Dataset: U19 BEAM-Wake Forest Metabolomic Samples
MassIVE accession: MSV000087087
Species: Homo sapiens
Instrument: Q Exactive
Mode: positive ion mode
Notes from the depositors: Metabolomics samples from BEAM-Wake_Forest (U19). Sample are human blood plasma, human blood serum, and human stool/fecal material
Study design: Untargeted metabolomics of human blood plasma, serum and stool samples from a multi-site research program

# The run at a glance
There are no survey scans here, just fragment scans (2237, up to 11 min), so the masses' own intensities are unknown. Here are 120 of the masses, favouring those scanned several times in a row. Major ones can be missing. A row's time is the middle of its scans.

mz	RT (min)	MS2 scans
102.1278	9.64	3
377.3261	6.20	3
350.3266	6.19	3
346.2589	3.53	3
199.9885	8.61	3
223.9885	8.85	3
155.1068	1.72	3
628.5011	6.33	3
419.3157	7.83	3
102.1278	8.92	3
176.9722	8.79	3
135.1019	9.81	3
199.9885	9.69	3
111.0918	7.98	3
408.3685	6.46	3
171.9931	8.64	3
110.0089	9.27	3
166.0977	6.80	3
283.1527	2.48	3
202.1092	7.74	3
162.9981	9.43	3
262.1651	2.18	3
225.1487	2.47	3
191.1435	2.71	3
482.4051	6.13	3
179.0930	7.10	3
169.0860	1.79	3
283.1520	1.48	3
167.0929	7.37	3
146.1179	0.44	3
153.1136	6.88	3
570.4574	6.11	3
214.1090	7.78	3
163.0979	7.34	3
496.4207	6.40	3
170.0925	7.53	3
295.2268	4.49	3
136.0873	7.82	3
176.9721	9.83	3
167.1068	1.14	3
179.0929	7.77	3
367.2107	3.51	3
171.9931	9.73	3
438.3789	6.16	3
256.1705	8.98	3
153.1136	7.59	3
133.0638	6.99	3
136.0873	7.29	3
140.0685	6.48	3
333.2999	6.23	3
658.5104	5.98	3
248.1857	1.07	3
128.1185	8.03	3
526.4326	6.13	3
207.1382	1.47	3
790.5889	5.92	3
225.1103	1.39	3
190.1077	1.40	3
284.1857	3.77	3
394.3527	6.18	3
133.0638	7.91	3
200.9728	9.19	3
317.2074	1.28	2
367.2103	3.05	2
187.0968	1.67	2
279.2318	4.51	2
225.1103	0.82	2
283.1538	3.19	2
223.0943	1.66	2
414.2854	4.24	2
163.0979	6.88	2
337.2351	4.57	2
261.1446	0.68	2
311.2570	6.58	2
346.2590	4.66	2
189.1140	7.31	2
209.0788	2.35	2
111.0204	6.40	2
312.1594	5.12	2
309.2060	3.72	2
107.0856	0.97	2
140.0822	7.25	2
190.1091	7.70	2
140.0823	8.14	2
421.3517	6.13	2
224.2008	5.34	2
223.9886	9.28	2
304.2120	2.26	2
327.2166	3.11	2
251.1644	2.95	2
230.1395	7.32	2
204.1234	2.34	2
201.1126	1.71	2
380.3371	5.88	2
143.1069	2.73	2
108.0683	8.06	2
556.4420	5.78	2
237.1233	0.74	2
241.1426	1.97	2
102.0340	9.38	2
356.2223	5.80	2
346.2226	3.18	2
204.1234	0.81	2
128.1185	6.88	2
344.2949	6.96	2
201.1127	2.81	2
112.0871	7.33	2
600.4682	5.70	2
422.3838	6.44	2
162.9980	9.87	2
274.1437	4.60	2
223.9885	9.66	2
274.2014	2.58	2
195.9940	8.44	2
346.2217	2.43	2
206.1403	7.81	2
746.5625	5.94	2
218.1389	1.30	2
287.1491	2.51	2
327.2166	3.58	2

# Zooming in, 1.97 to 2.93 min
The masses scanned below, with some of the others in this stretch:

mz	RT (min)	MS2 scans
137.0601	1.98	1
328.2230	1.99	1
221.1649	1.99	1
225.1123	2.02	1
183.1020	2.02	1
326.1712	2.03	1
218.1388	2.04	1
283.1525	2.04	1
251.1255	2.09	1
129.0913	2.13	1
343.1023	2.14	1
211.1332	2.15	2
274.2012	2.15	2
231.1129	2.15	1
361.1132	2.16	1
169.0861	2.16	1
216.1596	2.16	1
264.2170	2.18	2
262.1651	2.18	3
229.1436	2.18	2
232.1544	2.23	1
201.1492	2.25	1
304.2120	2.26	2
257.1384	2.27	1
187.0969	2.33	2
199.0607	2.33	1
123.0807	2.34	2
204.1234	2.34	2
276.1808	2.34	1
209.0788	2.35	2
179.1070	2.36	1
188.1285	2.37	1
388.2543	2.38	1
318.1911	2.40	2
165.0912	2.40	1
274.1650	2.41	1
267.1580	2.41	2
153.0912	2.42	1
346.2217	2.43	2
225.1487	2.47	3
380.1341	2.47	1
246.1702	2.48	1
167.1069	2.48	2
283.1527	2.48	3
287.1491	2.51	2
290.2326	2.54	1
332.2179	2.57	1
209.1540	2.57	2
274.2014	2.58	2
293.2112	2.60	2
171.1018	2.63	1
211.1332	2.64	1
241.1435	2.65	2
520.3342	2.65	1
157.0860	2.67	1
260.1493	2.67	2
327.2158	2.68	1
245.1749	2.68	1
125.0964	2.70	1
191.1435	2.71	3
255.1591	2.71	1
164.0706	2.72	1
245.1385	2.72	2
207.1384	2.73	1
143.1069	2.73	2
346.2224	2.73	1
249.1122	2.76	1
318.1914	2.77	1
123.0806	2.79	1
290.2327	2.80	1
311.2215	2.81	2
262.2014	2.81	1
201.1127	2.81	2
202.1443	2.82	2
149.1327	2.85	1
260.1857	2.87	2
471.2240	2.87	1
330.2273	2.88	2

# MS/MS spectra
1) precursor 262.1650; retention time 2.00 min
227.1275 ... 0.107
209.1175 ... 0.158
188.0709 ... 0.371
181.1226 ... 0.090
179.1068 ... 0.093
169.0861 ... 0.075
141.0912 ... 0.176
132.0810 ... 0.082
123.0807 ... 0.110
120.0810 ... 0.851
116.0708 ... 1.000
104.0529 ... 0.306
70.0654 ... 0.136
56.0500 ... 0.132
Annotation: Ion formula C12H24NO5+; adduct and structure open. This scan alone may not settle the call. (p = 0.91).
Peaks: m/z 227.1275 C12H19O4+ (loss of H2O + NH3) | m/z 209.1175 C12H17O3+ (loss of 2 H2O + NH3) | m/z 181.1226 C11H17O2+ | m/z 179.1068 C11H15O2+ | m/z 169.0861 C9H13O3+ | m/z 141.0912 C8H13O2+ (loss of C4H11NO3) | m/z 123.0807 C8H11O+

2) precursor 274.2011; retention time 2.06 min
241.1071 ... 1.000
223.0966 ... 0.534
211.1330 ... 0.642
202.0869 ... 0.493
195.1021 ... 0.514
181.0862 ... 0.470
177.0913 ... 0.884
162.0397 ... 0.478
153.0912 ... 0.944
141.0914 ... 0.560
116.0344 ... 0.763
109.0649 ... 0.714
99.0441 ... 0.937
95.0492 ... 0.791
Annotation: Ion formula probably C14H28NO4+. This scan alone may not settle the call. (p = 0.79).
Peaks: m/z 211.1330 C12H19O3+ | m/z 141.0914 C8H13O2+ (loss of C6H15NO2) | m/z 116.0344 C4H6NO3+ (loss of C10H22O) | m/z 109.0649 C7H9O+ | m/z 99.0441 C5H7O2+ (loss of C9H21NO2) | m/z 95.0492 C6H7O+

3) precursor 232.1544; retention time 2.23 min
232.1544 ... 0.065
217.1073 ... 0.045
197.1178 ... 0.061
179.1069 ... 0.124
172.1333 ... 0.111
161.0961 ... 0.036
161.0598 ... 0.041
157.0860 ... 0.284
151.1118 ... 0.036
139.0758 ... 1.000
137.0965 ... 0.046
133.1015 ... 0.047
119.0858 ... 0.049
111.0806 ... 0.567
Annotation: Likely formula C11H18O4 ([M+NH4]+, ion C11H22NO4+). (p = 0.98).
Peaks: m/z 232.1544 C11H22NO4+ precursor | m/z 197.1178 C11H17O3+ (loss of H2O + NH3) | m/z 179.1069 C11H15O2+ (loss of 2 H2O + NH3) | m/z 172.1333 C9H18NO2+ (loss of C2H4O2) | m/z 157.0860 C8H13O3+ (loss of C3H9NO) | m/z 139.0758 C8H11O2+ | m/z 137.0965 C9H13O+ | m/z 133.1015 C10H13+ | m/z 119.0858 C9H11+ | m/z 111.0806 C7H11O+ (loss of C4H11NO3)

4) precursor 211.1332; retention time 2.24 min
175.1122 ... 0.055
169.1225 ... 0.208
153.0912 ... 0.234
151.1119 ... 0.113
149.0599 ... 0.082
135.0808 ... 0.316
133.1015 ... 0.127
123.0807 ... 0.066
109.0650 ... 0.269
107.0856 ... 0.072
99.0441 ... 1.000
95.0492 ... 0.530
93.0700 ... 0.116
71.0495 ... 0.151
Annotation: Ion formula C12H19O3+; adduct and structure open. (p = 1.00).
Peaks: m/z 175.1122 C12H15O+ (loss of 2 H2O) | m/z 169.1225 C10H17O2+ (loss of C2H2O) | m/z 153.0912 C9H13O2+ (loss of C3H6O) | m/z 151.1119 C10H15O+ (loss of C2H4O2) | m/z 149.0599 C9H9O2+ | m/z 135.0808 C9H11O+ (loss of C3H8O2) | m/z 133.1015 C10H13+ (loss of C2H6O3) | m/z 123.0807 C8H11O+ (loss of C4H8O2) | m/z 109.0650 C7H9O+ (loss of C5H10O2) | m/z 107.0856 C8H11+ (loss of C4H8O3) | m/z 99.0441 C5H7O2+ (loss of C7H12O) | m/z 95.0492 C6H7O+ (loss of C6H12O2) | m/z 93.0700 C7H9+ (loss of C5H10O3) | m/z 71.0495 C4H7O+ (loss of C8H12O2)

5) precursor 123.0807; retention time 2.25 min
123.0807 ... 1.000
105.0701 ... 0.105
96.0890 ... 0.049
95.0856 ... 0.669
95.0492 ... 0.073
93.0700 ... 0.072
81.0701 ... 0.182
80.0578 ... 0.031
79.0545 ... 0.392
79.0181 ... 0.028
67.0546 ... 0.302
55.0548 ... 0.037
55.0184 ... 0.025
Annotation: Ion formula C8H11O+; adduct and structure open. (p = 1.00).
Peaks: m/z 123.0807 C8H11O+ precursor | m/z 105.0701 C8H9+ (loss of H2O) | m/z 95.0856 C7H11+ (loss of CO) | m/z 95.0492 C6H7O+ (loss of C2H4) | m/z 93.0700 C7H9+ (loss of CH2O) | m/z 81.0701 C6H9+ (loss of C2H2O) | m/z 79.0545 C6H7+ (loss of C2H4O) | m/z 79.0181 C5H3O+ (loss of C3H8) | m/z 67.0546 C5H7+ (loss of C3H4O) | m/z 55.0548 C4H7+ (loss of C4H4O)

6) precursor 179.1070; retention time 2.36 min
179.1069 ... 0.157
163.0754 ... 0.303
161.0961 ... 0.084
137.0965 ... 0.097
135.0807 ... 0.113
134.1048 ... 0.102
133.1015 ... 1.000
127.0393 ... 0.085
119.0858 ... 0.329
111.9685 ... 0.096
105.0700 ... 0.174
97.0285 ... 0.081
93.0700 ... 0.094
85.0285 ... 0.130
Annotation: Ion formula C11H15O2+; adduct and structure open. (p = 1.00).
Peaks: m/z 179.1069 C11H15O2+ precursor | m/z 163.0754 C10H11O2+ (loss of CH4) | m/z 161.0961 C11H13O+ (loss of H2O) | m/z 137.0965 C9H13O+ (loss of C2H2O) | m/z 135.0807 C9H11O+ (loss of C2H4O) | m/z 133.1015 C10H13+ (loss of CH2O2) | m/z 119.0858 C9H11+ (loss of C2H4O2) | m/z 105.0700 C8H9+ (loss of C3H6O2) | m/z 97.0285 C5H5O2+ (loss of C6H10) | m/z 93.0700 C7H9+ (loss of C4H6O2) | m/z 85.0285 C4H5O2+ (loss of C7H10)

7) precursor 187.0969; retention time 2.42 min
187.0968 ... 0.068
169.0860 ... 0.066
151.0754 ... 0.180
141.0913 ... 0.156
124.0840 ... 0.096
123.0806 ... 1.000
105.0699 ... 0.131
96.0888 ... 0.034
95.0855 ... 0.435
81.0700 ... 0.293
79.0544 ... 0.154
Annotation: Ion formula C9H15O4+; adduct and structure open. (p = 1.00).
Peaks: m/z 187.0968 C9H15O4+ precursor | m/z 169.0860 C9H13O3+ (loss of H2O) | m/z 151.0754 C9H11O2+ (loss of 2 H2O) | m/z 141.0913 C8H13O2+ (loss of CH2O2) | m/z 123.0806 C8H11O+ (loss of CH2O2 + H2O) | m/z 105.0699 C8H9+ | m/z 95.0855 C7H11+ (loss of C2H4O4) | m/z 81.0700 C6H9+ (loss of C3H6O4) | m/z 79.0544 C6H7+ (loss of C3H8O4)

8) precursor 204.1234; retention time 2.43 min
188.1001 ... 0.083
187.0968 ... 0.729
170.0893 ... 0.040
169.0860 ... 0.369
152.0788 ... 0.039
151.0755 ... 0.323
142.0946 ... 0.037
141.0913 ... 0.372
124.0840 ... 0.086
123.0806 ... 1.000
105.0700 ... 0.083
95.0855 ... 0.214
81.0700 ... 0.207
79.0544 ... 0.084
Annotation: Likely formula C9H14O4 ([M+NH4]+, ion C9H18NO4+). (p = 0.98).
Peaks: m/z 187.0968 C9H15O4+ (loss of NH3) | m/z 169.0860 C9H13O3+ (loss of H2O + NH3) | m/z 151.0755 C9H11O2+ (loss of 2 H2O + NH3) | m/z 141.0913 C8H13O2+ (loss of CH5NO2) | m/z 123.0806 C8H11O+ | m/z 105.0700 C8H9+ | m/z 95.0855 C7H11+ (loss of C2H7NO4) | m/z 81.0700 C6H9+ (loss of C3H9NO4) | m/z 79.0544 C6H7+

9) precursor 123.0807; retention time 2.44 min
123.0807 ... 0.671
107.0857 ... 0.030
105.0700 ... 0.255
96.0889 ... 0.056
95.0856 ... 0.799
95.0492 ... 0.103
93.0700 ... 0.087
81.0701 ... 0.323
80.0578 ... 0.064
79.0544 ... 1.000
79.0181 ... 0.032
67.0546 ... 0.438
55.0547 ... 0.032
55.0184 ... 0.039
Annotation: Ion formula C8H11O+; adduct and structure open. (p = 1.00).
Peaks: m/z 123.0807 C8H11O+ precursor | m/z 105.0700 C8H9+ (loss of H2O) | m/z 95.0856 C7H11+ (loss of CO) | m/z 95.0492 C6H7O+ (loss of C2H4) | m/z 93.0700 C7H9+ (loss of CH2O) | m/z 81.0701 C6H9+ (loss of C2H2O) | m/z 79.0544 C6H7+ (loss of C2H4O) | m/z 67.0546 C5H7+ (loss of C3H4O)

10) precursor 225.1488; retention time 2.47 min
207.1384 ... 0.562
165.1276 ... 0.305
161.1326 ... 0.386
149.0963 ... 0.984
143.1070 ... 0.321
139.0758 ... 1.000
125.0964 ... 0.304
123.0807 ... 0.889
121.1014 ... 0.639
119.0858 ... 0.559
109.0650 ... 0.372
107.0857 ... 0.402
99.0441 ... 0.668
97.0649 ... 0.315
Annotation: Ion formula C13H21O3+; adduct and structure open. (p = 1.00).
Peaks: m/z 207.1384 C13H19O2+ (loss of H2O) | m/z 165.1276 C11H17O+ (loss of C2H4O2) | m/z 161.1326 C12H17+ (loss of CH2O2 + H2O) | m/z 149.0963 C10H13O+ (loss of C3H8O2) | m/z 143.1070 C8H15O2+ (loss of C5H6O) | m/z 139.0758 C8H11O2+ (loss of C5H10O) | m/z 125.0964 C8H13O+ (loss of C5H8O2) | m/z 123.0807 C8H11O+ (loss of C5H10O2) | m/z 121.1014 C9H13+ (loss of C4H8O3) | m/z 119.0858 C9H11+ (loss of C4H10O3) | m/z 109.0650 C7H9O+ (loss of C6H12O2) | m/z 107.0857 C8H11+ (loss of C5H10O3) | m/z 99.0441 C5H7O2+ (loss of C8H14O) | m/z 97.0649 C6H9O+ (loss of C7H12O2)

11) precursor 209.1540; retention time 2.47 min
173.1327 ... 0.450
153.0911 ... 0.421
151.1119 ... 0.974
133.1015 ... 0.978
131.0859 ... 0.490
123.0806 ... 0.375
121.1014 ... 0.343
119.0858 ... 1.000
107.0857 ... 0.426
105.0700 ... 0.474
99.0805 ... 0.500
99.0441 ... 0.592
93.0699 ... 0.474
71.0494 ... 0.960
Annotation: Ion formula C13H21O2+; adduct and structure open. (p = 1.00).
Peaks: m/z 173.1327 C13H17+ (loss of 2 H2O) | m/z 153.0911 C9H13O2+ (loss of C4H8) | m/z 151.1119 C10H15O+ (loss of C3H6O) | m/z 133.1015 C10H13+ (loss of C3H8O2) | m/z 131.0859 C10H11+ | m/z 123.0806 C8H11O+ (loss of C5H10O) | m/z 121.1014 C9H13+ (loss of C4H8O2) | m/z 119.0858 C9H11+ (loss of C4H10O2) | m/z 107.0857 C8H11+ (loss of C5H10O2) | m/z 105.0700 C8H9+ (loss of C5H12O2) | m/z 99.0805 C6H11O+ (loss of C7H10O) | m/z 99.0441 C5H7O2+ (loss of C8H14) | m/z 93.0699 C7H9+ (loss of C6H12O2) | m/z 71.0494 C4H7O+ (loss of C9H14O)

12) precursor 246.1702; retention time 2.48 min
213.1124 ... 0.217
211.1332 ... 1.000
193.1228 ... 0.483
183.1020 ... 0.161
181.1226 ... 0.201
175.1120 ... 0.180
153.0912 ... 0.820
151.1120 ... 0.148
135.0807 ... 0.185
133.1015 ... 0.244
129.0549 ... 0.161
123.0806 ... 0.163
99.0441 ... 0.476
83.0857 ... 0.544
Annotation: Likely formula C12H20O4 ([M+NH4]+, ion C12H24NO4+). (p = 0.97).
Peaks: m/z 211.1332 C12H19O3+ (loss of H2O + NH3) | m/z 193.1228 C12H17O2+ (loss of 2 H2O + NH3) | m/z 183.1020 C10H15O3+ | m/z 181.1226 C11H17O2+ | m/z 175.1120 C12H15O+ | m/z 153.0912 C9H13O2+ | m/z 151.1120 C10H15O+ | m/z 135.0807 C9H11O+ | m/z 133.1015 C10H13+ | m/z 129.0549 C6H9O3+ (loss of C6H15NO) | m/z 123.0806 C8H11O+ | m/z 99.0441 C5H7O2+ (loss of C7H17NO2) | m/z 83.0857 C6H11+ (loss of C6H13NO4)
Candidates for C12H20O4 [M+NH4]+, with the chance of each: CC(=O)CCC(=O)CCCCCCC(=O)O (in silico): 6% | 3-(5,6-dihydroxyheptyl)-4-methyl-2H-furan-5-one, CC1=C(CCCCC(O)C(C)O)COC1=O: 4% | none of these: 90%

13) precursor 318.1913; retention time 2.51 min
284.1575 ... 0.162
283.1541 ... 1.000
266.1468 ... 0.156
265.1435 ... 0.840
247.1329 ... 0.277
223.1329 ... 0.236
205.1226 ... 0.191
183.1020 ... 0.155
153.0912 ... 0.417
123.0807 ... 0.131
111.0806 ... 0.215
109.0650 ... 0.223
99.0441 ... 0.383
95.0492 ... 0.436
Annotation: Likely formula C15H24O6 ([M+NH4]+, ion C15H28NO6+). (p = 0.98).
Peaks: m/z 283.1541 C15H23O5+ (loss of H2O + NH3) | m/z 265.1435 C15H21O4+ (loss of 2 H2O + NH3) | m/z 247.1329 C15H19O3+ | m/z 223.1329 C13H19O3+ | m/z 205.1226 C13H17O2+ | m/z 183.1020 C10H15O3+ (loss of C5H13NO3) | m/z 153.0912 C9H13O2+ (loss of C6H15NO4) | m/z 123.0807 C8H11O+ (loss of C7H17NO5) | m/z 111.0806 C7H11O+ | m/z 109.0650 C7H9O+ | m/z 99.0441 C5H7O2+ | m/z 95.0492 C6H7O+

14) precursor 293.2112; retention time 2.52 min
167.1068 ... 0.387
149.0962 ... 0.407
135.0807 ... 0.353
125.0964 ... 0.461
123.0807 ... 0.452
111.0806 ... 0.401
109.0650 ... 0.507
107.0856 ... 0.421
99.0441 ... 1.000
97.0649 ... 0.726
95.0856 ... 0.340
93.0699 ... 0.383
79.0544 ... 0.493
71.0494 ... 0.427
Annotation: Level 4: C18H29O3+.
Peaks: m/z 167.1068 C10H15O2+ (loss of C8H14O) | m/z 149.0962 C10H13O+ (loss of C8H16O2) | m/z 135.0807 C9H11O+ (loss of C9H18O2) | m/z 125.0964 C8H13O+ (loss of C10H16O2) | m/z 123.0807 C8H11O+ (loss of C10H18O2) | m/z 111.0806 C7H11O+ (loss of C11H18O2) | m/z 109.0650 C7H9O+ (loss of C11H20O2) | m/z 107.0856 C8H11+ (loss of C10H18O3) | m/z 99.0441 C5H7O2+ (loss of C13H22O) | m/z 97.0649 C6H9O+ (loss of C12H20O2) | m/z 95.0856 C7H11+ (loss of C11H18O3) | m/z 93.0699 C7H9+ | m/z 79.0544 C6H7+ | m/z 71.0494 C4H7O+

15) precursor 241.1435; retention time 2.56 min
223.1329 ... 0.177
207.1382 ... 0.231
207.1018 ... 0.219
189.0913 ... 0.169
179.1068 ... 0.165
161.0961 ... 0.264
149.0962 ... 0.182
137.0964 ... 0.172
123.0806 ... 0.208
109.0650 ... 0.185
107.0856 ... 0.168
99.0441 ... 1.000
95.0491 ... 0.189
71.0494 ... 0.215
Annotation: Ion formula C13H21O4+; adduct and structure open. (p = 0.98).
Peaks: m/z 223.1329 C13H19O3+ (loss of H2O) | m/z 207.1018 C12H15O3+ | m/z 189.0913 C12H13O2+ | m/z 179.1068 C11H15O2+ (loss of C2H6O2) | m/z 161.0961 C11H13O+ | m/z 149.0962 C10H13O+ (loss of C3H8O3) | m/z 137.0964 C9H13O+ (loss of C4H8O3) | m/z 123.0806 C8H11O+ (loss of C5H10O3) | m/z 109.0650 C7H9O+ (loss of C6H12O3) | m/z 107.0856 C8H11+ (loss of C5H10O4) | m/z 99.0441 C5H7O2+ (loss of C8H14O2) | m/z 95.0491 C6H7O+ (loss of C7H14O3) | m/z 71.0494 C4H7O+ (loss of C9H14O3)

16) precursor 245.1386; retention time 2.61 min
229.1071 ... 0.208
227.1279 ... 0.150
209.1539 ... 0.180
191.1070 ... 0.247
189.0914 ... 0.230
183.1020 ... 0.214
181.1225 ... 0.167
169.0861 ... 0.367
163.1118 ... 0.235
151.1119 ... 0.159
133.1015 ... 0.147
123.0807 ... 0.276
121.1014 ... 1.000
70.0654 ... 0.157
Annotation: Formula only (level 4): C12H20O5, [M+H]+.
Peaks: m/z 229.1071 C11H17O5+ (loss of CH4) | m/z 227.1279 C12H19O4+ (loss of H2O) | m/z 191.1070 C12H15O2+ (loss of 3 H2O) | m/z 183.1020 C10H15O3+ (loss of C2H6O2) | m/z 181.1225 C11H17O2+ (loss of CH2O2 + H2O) | m/z 169.0861 C9H13O3+ (loss of C3H8O2) | m/z 163.1118 C11H15O+ | m/z 151.1119 C10H15O+ (loss of C2H6O4) | m/z 133.1015 C10H13+ | m/z 123.0807 C8H11O+ (loss of C4H10O4) | m/z 121.1014 C9H13+ (loss of C3H8O5)

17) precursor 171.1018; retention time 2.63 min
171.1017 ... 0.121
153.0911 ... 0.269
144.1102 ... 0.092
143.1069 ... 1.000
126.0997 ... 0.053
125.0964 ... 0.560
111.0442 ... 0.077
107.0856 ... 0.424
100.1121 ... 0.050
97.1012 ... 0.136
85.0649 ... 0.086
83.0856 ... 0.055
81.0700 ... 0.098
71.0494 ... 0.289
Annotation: Ion formula C9H15O3+; adduct and structure open. (p = 1.00).
Peaks: m/z 171.1017 C9H15O3+ precursor | m/z 153.0911 C9H13O2+ (loss of H2O) | m/z 143.1069 C8H15O2+ (loss of CO) | m/z 125.0964 C8H13O+ (loss of CH2O2) | m/z 111.0442 C6H7O2+ (loss of C3H8O) | m/z 107.0856 C8H11+ (loss of CH2O2 + H2O) | m/z 97.1012 C7H13+ (loss of C2H2O3) | m/z 85.0649 C5H9O+ (loss of C4H6O2) | m/z 83.0856 C6H11+ (loss of C3H4O3) | m/z 81.0700 C6H9+ (loss of C3H6O3) | m/z 71.0494 C4H7O+ (loss of C5H8O2)

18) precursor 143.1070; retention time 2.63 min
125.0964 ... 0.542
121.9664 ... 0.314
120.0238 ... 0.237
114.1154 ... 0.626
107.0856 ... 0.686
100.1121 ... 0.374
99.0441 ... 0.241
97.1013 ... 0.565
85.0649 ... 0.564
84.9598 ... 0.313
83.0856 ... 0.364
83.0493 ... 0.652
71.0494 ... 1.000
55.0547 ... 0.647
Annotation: Ion formula C8H15O2+; adduct and structure open. (p = 1.00).
Peaks: m/z 125.0964 C8H13O+ (loss of H2O) | m/z 107.0856 C8H11+ (loss of 2 H2O) | m/z 99.0441 C5H7O2+ (loss of C3H8) | m/z 97.1013 C7H13+ (loss of CH2O2) | m/z 85.0649 C5H9O+ (loss of C3H6O) | m/z 83.0856 C6H11+ (loss of C2H4O2) | m/z 83.0493 C5H7O+ (loss of C3H8O) | m/z 71.0494 C4H7O+ (loss of C4H8O) | m/z 55.0547 C4H7+ (loss of C4H8O2)

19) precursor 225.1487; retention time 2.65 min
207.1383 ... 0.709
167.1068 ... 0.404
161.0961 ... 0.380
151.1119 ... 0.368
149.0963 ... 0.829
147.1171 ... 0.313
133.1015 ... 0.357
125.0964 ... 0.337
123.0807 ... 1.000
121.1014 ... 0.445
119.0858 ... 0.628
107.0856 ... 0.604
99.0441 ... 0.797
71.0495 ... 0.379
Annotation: Ion formula C13H21O3+; adduct and structure open. (p = 1.00).
Peaks: m/z 207.1383 C13H19O2+ (loss of H2O) | m/z 167.1068 C10H15O2+ (loss of C3H6O) | m/z 161.0961 C11H13O+ | m/z 151.1119 C10H15O+ (loss of C3H6O2) | m/z 149.0963 C10H13O+ (loss of C3H8O2) | m/z 147.1171 C11H15+ (loss of C2H6O3) | m/z 133.1015 C10H13+ (loss of C3H8O3) | m/z 125.0964 C8H13O+ (loss of C5H8O2) | m/z 123.0807 C8H11O+ (loss of C5H10O2) | m/z 121.1014 C9H13+ (loss of C4H8O3) | m/z 119.0858 C9H11+ (loss of C4H10O3) | m/z 107.0856 C8H11+ (loss of C5H10O3) | m/z 99.0441 C5H7O2+ (loss of C8H14O) | m/z 71.0495 C4H7O+ (loss of C9H14O2)

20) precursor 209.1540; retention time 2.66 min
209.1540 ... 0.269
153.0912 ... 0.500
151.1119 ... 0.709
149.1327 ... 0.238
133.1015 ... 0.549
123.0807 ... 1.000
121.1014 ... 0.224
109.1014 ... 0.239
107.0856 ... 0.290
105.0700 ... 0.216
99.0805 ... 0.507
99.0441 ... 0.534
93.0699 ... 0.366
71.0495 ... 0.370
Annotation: Precursor ion composition C13H21O2+; no structure assigned.
Peaks: m/z 209.1540 C13H21O2+ precursor | m/z 153.0912 C9H13O2+ (loss of C4H8) | m/z 151.1119 C10H15O+ (loss of C3H6O) | m/z 149.1327 C11H17+ (loss of C2H4O2) | m/z 133.1015 C10H13+ (loss of C3H8O2) | m/z 123.0807 C8H11O+ (loss of C5H10O) | m/z 121.1014 C9H13+ (loss of C4H8O2) | m/z 109.1014 C8H13+ (loss of C5H8O2) | m/z 107.0856 C8H11+ (loss of C5H10O2) | m/z 105.0700 C8H9+ (loss of C5H12O2) | m/z 99.0805 C6H11O+ (loss of C7H10O) | m/z 99.0441 C5H7O2+ (loss of C8H14) | m/z 93.0699 C7H9+ (loss of C6H12O2) | m/z 71.0495 C4H7O+ (loss of C9H14O)

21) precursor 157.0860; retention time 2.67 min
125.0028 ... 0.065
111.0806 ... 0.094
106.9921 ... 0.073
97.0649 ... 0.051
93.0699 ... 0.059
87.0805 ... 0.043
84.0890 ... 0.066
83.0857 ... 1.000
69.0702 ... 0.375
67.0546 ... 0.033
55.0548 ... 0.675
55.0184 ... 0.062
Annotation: Ion formula C8H13O3+; adduct and structure open. (p = 1.00).
Peaks: m/z 111.0806 C7H11O+ (loss of CH2O2) | m/z 97.0649 C6H9O+ (loss of C2H4O2) | m/z 93.0699 C7H9+ (loss of CH2O2 + H2O) | m/z 87.0805 C5H11O+ (loss of C3H2O2) | m/z 83.0857 C6H11+ (loss of C2H2O3) | m/z 69.0702 C5H9+ (loss of C3H4O3) | m/z 55.0548 C4H7+ (loss of C4H6O3) | m/z 55.0184 C3H3O+ (loss of C5H10O2)

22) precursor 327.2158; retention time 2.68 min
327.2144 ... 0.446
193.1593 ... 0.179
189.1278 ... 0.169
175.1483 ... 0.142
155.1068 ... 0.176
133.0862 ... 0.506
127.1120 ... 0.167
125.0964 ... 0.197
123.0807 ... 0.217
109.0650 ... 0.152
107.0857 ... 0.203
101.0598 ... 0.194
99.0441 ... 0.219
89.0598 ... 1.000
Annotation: Fragments with one fitting formula: 155.1068 C9H15O2+, 133.0862 C6H13O3+, 127.1120 C8H15O+, 125.0964 C8H13O+, 123.0807 C8H11O+, 109.0650 C7H9O+, 107.0857 C8H11+, 101.0598 C5H9O2+, 99.0441 C5H7O2+, 89.0598 C4H9O2+. Formula candidates: C18H31O5+, score 0.42. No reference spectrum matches. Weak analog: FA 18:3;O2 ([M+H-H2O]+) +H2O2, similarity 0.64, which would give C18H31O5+.

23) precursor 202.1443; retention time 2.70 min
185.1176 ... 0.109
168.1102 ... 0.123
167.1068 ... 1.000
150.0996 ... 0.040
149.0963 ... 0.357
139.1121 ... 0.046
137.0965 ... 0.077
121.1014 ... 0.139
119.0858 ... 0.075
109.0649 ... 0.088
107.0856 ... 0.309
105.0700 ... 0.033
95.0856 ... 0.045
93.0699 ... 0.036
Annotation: Likely formula C10H16O3 ([M+NH4]+, ion C10H20NO3+). (p = 0.97). Class: Lactones.
Peaks: m/z 185.1176 C10H17O3+ (loss of NH3) | m/z 167.1068 C10H15O2+ (loss of H2O + NH3) | m/z 149.0963 C10H13O+ (loss of 2 H2O + NH3) | m/z 139.1121 C9H15O+ (loss of CH5NO2) | m/z 137.0965 C9H13O+ | m/z 121.1014 C9H13+ | m/z 119.0858 C9H11+ | m/z 109.0649 C7H9O+ | m/z 107.0856 C8H11+ | m/z 95.0856 C7H11+ (loss of C3H9NO3)
Candidates for C10H16O3 [M+NH4]+, with the chance of each: CC(=O)CCCCC1CCC(=O)O1 (in silico): 17% | CC(=O)CCC1CC(=O)OC1(C)C: 3% | 6,6-dimethyl-5-(2-oxopropyl)oxan-2-one, CC(=O)CC1CCC(=O)OC1(C)C: 3% | none of these: 77%

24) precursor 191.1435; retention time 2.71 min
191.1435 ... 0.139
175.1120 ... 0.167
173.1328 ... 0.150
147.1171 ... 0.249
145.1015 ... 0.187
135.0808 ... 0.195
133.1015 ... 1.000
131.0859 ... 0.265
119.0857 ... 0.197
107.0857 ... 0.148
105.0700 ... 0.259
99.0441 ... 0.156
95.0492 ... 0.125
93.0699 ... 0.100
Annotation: Ion formula C13H19O+; adduct and structure open. (p = 1.00).
Peaks: m/z 191.1435 C13H19O+ precursor | m/z 175.1120 C12H15O+ (loss of CH4) | m/z 173.1328 C13H17+ (loss of H2O) | m/z 147.1171 C11H15+ (loss of C2H4O) | m/z 145.1015 C11H13+ (loss of C2H6O) | m/z 135.0808 C9H11O+ (loss of C4H8) | m/z 133.1015 C10H13+ (loss of C3H6O) | m/z 131.0859 C10H11+ (loss of C3H8O) | m/z 119.0857 C9H11+ (loss of C4H8O) | m/z 107.0857 C8H11+ (loss of C5H8O) | m/z 105.0700 C8H9+ (loss of C5H10O) | m/z 95.0492 C6H7O+ (loss of C7H12) | m/z 93.0699 C7H9+ (loss of C6H10O)

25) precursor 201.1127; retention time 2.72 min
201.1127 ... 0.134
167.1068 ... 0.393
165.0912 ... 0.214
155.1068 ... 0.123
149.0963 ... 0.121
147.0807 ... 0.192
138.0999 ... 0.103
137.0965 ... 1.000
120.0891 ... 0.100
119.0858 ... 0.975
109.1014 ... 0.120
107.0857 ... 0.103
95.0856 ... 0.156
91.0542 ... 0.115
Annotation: Ion formula C10H17O4+; adduct and structure open. May be an in-source fragment. (p = 1.00).
Peaks: m/z 201.1127 C10H17O4+ precursor | m/z 165.0912 C10H13O2+ (loss of 2 H2O) | m/z 155.1068 C9H15O2+ (loss of CH2O2) | m/z 147.0807 C10H11O+ (loss of 3 H2O) | m/z 137.0965 C9H13O+ (loss of CH2O2 + H2O) | m/z 119.0858 C9H11+ | m/z 109.1014 C8H13+ (loss of C2H4O4) | m/z 107.0857 C8H11+ (loss of C2H6O4) | m/z 95.0856 C7H11+ (loss of C3H6O4) | m/z 91.0542 C7H7+

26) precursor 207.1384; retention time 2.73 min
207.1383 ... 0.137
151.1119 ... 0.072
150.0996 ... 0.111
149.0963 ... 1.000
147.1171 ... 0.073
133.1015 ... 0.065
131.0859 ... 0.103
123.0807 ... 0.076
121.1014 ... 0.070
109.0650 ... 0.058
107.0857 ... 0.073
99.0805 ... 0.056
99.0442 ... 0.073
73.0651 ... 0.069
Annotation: Ion formula C13H19O2+; adduct and structure open. May be an in-source fragment. (p = 1.00).
Peaks: m/z 207.1383 C13H19O2+ precursor | m/z 151.1119 C10H15O+ (loss of C3H4O) | m/z 149.0963 C10H13O+ (loss of C3H6O) | m/z 147.1171 C11H15+ (loss of C2H4O2) | m/z 133.1015 C10H13+ (loss of C3H6O2) | m/z 131.0859 C10H11+ (loss of C3H8O2) | m/z 123.0807 C8H11O+ (loss of C5H8O) | m/z 121.1014 C9H13+ (loss of C4H6O2) | m/z 109.0650 C7H9O+ (loss of C6H10O) | m/z 107.0857 C8H11+ (loss of C5H8O2) | m/z 99.0805 C6H11O+ (loss of C7H8O) | m/z 99.0442 C5H7O2+ (loss of C8H12) | m/z 73.0651 C4H9O+ (loss of C9H10O)

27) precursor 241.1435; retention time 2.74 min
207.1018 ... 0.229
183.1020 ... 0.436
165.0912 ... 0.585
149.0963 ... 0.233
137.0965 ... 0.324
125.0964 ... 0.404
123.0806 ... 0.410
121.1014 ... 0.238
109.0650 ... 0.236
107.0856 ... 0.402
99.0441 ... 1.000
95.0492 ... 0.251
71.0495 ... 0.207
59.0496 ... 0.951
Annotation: Ion formula C13H21O4+; adduct and structure open. (p = 0.99).
Peaks: m/z 207.1018 C12H15O3+ | m/z 183.1020 C10H15O3+ (loss of C3H6O) | m/z 165.0912 C10H13O2+ (loss of C3H8O2) | m/z 149.0963 C10H13O+ (loss of C3H8O3) | m/z 137.0965 C9H13O+ (loss of C4H8O3) | m/z 125.0964 C8H13O+ (loss of C5H8O3) | m/z 123.0806 C8H11O+ (loss of C5H10O3) | m/z 121.1014 C9H13+ (loss of C4H8O4) | m/z 109.0650 C7H9O+ (loss of C6H12O3) | m/z 107.0856 C8H11+ (loss of C5H10O4) | m/z 99.0441 C5H7O2+ (loss of C8H14O2) | m/z 95.0492 C6H7O+ (loss of C7H14O3) | m/z 71.0495 C4H7O+ (loss of C9H14O3) | m/z 59.0496 C3H7O+ (loss of C10H14O3)

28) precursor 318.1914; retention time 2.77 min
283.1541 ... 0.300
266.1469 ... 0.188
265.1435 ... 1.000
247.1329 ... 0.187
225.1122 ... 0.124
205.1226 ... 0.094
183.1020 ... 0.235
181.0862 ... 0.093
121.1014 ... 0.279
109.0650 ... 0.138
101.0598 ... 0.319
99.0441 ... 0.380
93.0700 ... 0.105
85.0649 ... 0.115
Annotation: Likely formula C15H24O6 ([M+NH4]+, ion C15H28NO6+). (p = 0.99).
Peaks: m/z 283.1541 C15H23O5+ (loss of H2O + NH3) | m/z 265.1435 C15H21O4+ (loss of 2 H2O + NH3) | m/z 247.1329 C15H19O3+ | m/z 225.1122 C12H17O4+ | m/z 205.1226 C13H17O2+ | m/z 183.1020 C10H15O3+ (loss of C5H13NO3) | m/z 121.1014 C9H13+ (loss of C6H15NO6) | m/z 109.0650 C7H9O+ | m/z 101.0598 C5H9O2+ | m/z 99.0441 C5H7O2+ | m/z 93.0700 C7H9+ | m/z 85.0649 C5H9O+

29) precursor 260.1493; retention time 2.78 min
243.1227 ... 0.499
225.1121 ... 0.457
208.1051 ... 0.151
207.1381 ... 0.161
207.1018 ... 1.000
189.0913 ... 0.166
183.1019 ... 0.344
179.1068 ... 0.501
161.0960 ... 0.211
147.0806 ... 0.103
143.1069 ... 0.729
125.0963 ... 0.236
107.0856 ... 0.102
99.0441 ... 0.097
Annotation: Ion formula C12H22NO5+; adduct and structure open. (p = 1.00).
Peaks: m/z 243.1227 C12H19O5+ (loss of NH3) | m/z 225.1121 C12H17O4+ (loss of H2O + NH3) | m/z 207.1018 C12H15O3+ (loss of 2 H2O + NH3) | m/z 189.0913 C12H13O2+ | m/z 183.1019 C10H15O3+ (loss of C2H7NO2) | m/z 179.1068 C11H15O2+ | m/z 161.0960 C11H13O+ | m/z 147.0806 C10H11O+ | m/z 143.1069 C8H15O2+ (loss of C4H7NO3) | m/z 125.0963 C8H13O+ (loss of C4H9NO4) | m/z 107.0856 C8H11+ (loss of C4H11NO5) | m/z 99.0441 C5H7O2+ (loss of C7H15NO3)

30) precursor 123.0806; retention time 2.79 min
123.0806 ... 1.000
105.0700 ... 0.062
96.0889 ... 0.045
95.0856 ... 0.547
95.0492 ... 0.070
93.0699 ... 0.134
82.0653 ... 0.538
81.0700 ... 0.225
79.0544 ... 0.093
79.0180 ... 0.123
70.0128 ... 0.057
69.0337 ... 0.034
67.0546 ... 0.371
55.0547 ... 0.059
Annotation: Ion formula C8H11O+; adduct and structure open. (p = 1.00).
Peaks: m/z 123.0806 C8H11O+ precursor | m/z 105.0700 C8H9+ (loss of H2O) | m/z 95.0856 C7H11+ (loss of CO) | m/z 95.0492 C6H7O+ (loss of C2H4) | m/z 93.0699 C7H9+ (loss of CH2O) | m/z 81.0700 C6H9+ (loss of C2H2O) | m/z 79.0544 C6H7+ (loss of C2H4O) | m/z 79.0180 C5H3O+ (loss of C3H8) | m/z 69.0337 C4H5O+ (loss of C4H6) | m/z 67.0546 C5H7+ (loss of C3H4O) | m/z 55.0547 C4H7+ (loss of C4H4O)

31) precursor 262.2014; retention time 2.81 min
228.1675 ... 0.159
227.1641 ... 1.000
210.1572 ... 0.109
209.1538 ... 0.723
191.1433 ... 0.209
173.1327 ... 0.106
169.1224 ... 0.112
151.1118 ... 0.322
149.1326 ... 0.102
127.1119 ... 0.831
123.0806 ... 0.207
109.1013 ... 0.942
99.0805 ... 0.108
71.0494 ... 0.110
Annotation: Likely formula C13H24O4 ([M+NH4]+, ion C13H28NO4+). (p = 0.99).
Peaks: m/z 227.1641 C13H23O3+ (loss of H2O + NH3) | m/z 209.1538 C13H21O2+ (loss of 2 H2O + NH3) | m/z 191.1433 C13H19O+ | m/z 173.1327 C13H17+ | m/z 169.1224 C10H17O2+ | m/z 151.1118 C10H15O+ | m/z 149.1326 C11H17+ | m/z 127.1119 C8H15O+ (loss of C5H13NO3) | m/z 123.0806 C8H11O+ | m/z 109.1013 C8H13+ | m/z 99.0805 C6H11O+ (loss of C7H17NO3) | m/z 71.0494 C4H7O+ (loss of C9H21NO3)
Candidates for C13H24O4 [M+NH4]+, with the chance of each: CC(=O)CCC(O)C1(C)CCC(C(C)(C)O)O1: 11% | none of these: 89%

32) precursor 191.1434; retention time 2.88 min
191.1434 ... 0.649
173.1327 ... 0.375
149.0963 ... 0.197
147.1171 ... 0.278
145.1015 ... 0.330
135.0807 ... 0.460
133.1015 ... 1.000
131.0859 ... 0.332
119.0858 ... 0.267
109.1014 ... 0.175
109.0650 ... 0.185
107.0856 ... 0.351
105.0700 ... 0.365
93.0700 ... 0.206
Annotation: Ion formula C13H19O+; adduct and structure open. (p = 1.00).
Peaks: m/z 191.1434 C13H19O+ precursor | m/z 173.1327 C13H17+ (loss of H2O) | m/z 149.0963 C10H13O+ (loss of C3H6) | m/z 147.1171 C11H15+ (loss of C2H4O) | m/z 145.1015 C11H13+ (loss of C2H6O) | m/z 135.0807 C9H11O+ (loss of C4H8) | m/z 133.1015 C10H13+ (loss of C3H6O) | m/z 131.0859 C10H11+ (loss of C3H8O) | m/z 119.0858 C9H11+ (loss of C4H8O) | m/z 109.1014 C8H13+ (loss of C5H6O) | m/z 109.0650 C7H9O+ (loss of C6H10) | m/z 107.0856 C8H11+ (loss of C5H8O) | m/z 105.0700 C8H9+ (loss of C5H10O) | m/z 93.0700 C7H9+ (loss of C6H10O)

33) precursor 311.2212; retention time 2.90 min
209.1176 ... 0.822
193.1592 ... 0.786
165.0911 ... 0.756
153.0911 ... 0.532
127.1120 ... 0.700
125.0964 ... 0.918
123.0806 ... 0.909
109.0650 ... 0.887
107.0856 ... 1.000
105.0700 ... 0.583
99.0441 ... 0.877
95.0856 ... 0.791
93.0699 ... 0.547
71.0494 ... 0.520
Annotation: Ion formula C18H31O4+; adduct and structure open. (p = 1.00).
Peaks: m/z 209.1176 C12H17O3+ (loss of C6H14O) | m/z 193.1592 C13H21O+ (loss of C5H10O3) | m/z 165.0911 C10H13O2+ (loss of C8H18O2) | m/z 153.0911 C9H13O2+ (loss of C9H18O2) | m/z 127.1120 C8H15O+ (loss of C10H16O3) | m/z 125.0964 C8H13O+ (loss of C10H18O3) | m/z 123.0806 C8H11O+ (loss of C10H20O3) | m/z 109.0650 C7H9O+ | m/z 107.0856 C8H11+ | m/z 105.0700 C8H9+ | m/z 99.0441 C5H7O2+ | m/z 95.0856 C7H11+ | m/z 93.0699 C7H9+ | m/z 71.0494 C4H7O+

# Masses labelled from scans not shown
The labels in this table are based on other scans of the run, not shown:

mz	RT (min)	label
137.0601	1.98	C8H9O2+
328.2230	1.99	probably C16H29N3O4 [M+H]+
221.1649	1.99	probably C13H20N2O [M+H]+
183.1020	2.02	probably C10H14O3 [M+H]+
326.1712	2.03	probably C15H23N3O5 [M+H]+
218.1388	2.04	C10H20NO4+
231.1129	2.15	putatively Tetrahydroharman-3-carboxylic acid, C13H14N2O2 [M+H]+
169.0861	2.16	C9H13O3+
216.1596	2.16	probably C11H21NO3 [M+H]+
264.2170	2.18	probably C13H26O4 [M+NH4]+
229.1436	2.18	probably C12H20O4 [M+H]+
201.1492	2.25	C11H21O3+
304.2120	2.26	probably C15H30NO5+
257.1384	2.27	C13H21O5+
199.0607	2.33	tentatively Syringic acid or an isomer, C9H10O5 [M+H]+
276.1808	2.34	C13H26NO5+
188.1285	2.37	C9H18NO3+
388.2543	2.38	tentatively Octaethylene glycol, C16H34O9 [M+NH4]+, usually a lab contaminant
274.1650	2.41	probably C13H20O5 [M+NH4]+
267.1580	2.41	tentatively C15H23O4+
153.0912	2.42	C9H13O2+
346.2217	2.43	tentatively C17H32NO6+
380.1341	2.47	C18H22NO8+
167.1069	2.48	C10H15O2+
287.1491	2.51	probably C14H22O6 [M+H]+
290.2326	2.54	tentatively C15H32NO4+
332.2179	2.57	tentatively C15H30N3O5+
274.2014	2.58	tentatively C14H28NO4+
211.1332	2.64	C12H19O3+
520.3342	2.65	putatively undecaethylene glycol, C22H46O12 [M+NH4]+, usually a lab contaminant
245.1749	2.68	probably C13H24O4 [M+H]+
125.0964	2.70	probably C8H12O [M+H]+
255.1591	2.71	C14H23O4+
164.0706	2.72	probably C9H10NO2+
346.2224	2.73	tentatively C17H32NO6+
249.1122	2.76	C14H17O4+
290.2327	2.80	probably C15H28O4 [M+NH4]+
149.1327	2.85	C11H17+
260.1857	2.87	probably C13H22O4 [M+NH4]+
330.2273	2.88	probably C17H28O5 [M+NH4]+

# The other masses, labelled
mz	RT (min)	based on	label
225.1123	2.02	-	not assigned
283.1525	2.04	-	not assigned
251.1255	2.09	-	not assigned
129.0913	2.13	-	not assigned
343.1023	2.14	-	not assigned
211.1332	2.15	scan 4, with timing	probably [M+H-H2O]+ of the molecule that gives 229.1436 (C12H20O4)
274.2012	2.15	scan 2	tentatively C14H28NO4+
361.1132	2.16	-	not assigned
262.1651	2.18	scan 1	probably C12H24NO5+
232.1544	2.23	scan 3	probably C11H18O4 [M+NH4]+
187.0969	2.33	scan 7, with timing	probably [M+H]+ of the molecule that gives 204.1234 (C9H14O4)
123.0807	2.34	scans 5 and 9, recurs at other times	C8H11O+ (perhaps background, or a peak's tail)
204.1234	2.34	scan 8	probably C9H14O4 [M+NH4]+
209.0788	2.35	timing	probably [M+Na]+ of the molecule that gives 204.1234 (C9H14O4)
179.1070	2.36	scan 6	C11H15O2+
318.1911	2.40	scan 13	probably C15H24O6 [M+NH4]+
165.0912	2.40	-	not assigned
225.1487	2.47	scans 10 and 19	C13H21O3+
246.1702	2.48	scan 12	probably C12H20O4 [M+NH4]+
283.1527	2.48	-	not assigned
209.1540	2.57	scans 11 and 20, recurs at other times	C13H21O2+ (perhaps background, or a peak's tail)
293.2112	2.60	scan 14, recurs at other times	C18H29O3+ (perhaps background, or a peak's tail)
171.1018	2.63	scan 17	C9H15O3+
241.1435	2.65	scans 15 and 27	C13H21O4+
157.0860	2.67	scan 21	C8H13O3+
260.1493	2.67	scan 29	C12H22NO5+
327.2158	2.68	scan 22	not assigned
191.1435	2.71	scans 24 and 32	C13H19O+
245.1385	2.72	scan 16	probably C12H20O5 [M+H]+
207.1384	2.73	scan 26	C13H19O2+
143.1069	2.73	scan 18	C8H15O2+
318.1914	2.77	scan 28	probably C15H24O6 [M+NH4]+
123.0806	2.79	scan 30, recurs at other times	C8H11O+ (perhaps background, or a peak's tail)
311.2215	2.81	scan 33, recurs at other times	C18H31O4+ (perhaps background, or a peak's tail)
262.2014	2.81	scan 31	probably C13H24O4 [M+NH4]+
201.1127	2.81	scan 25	C10H17O4+
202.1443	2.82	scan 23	probably C10H16O3 [M+NH4]+
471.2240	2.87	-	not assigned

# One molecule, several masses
- At 2.18 min, 2 masses probably come from one molecule, C12H20O4: 229.1436 [M+H]+ and 211.1332 [M+H-H2O]+.
- At 2.34 min, 3 masses probably come from one molecule, C9H14O4: 204.1234 [M+NH4]+, 187.0969 [M+H]+ and 209.0788 [M+Na]+.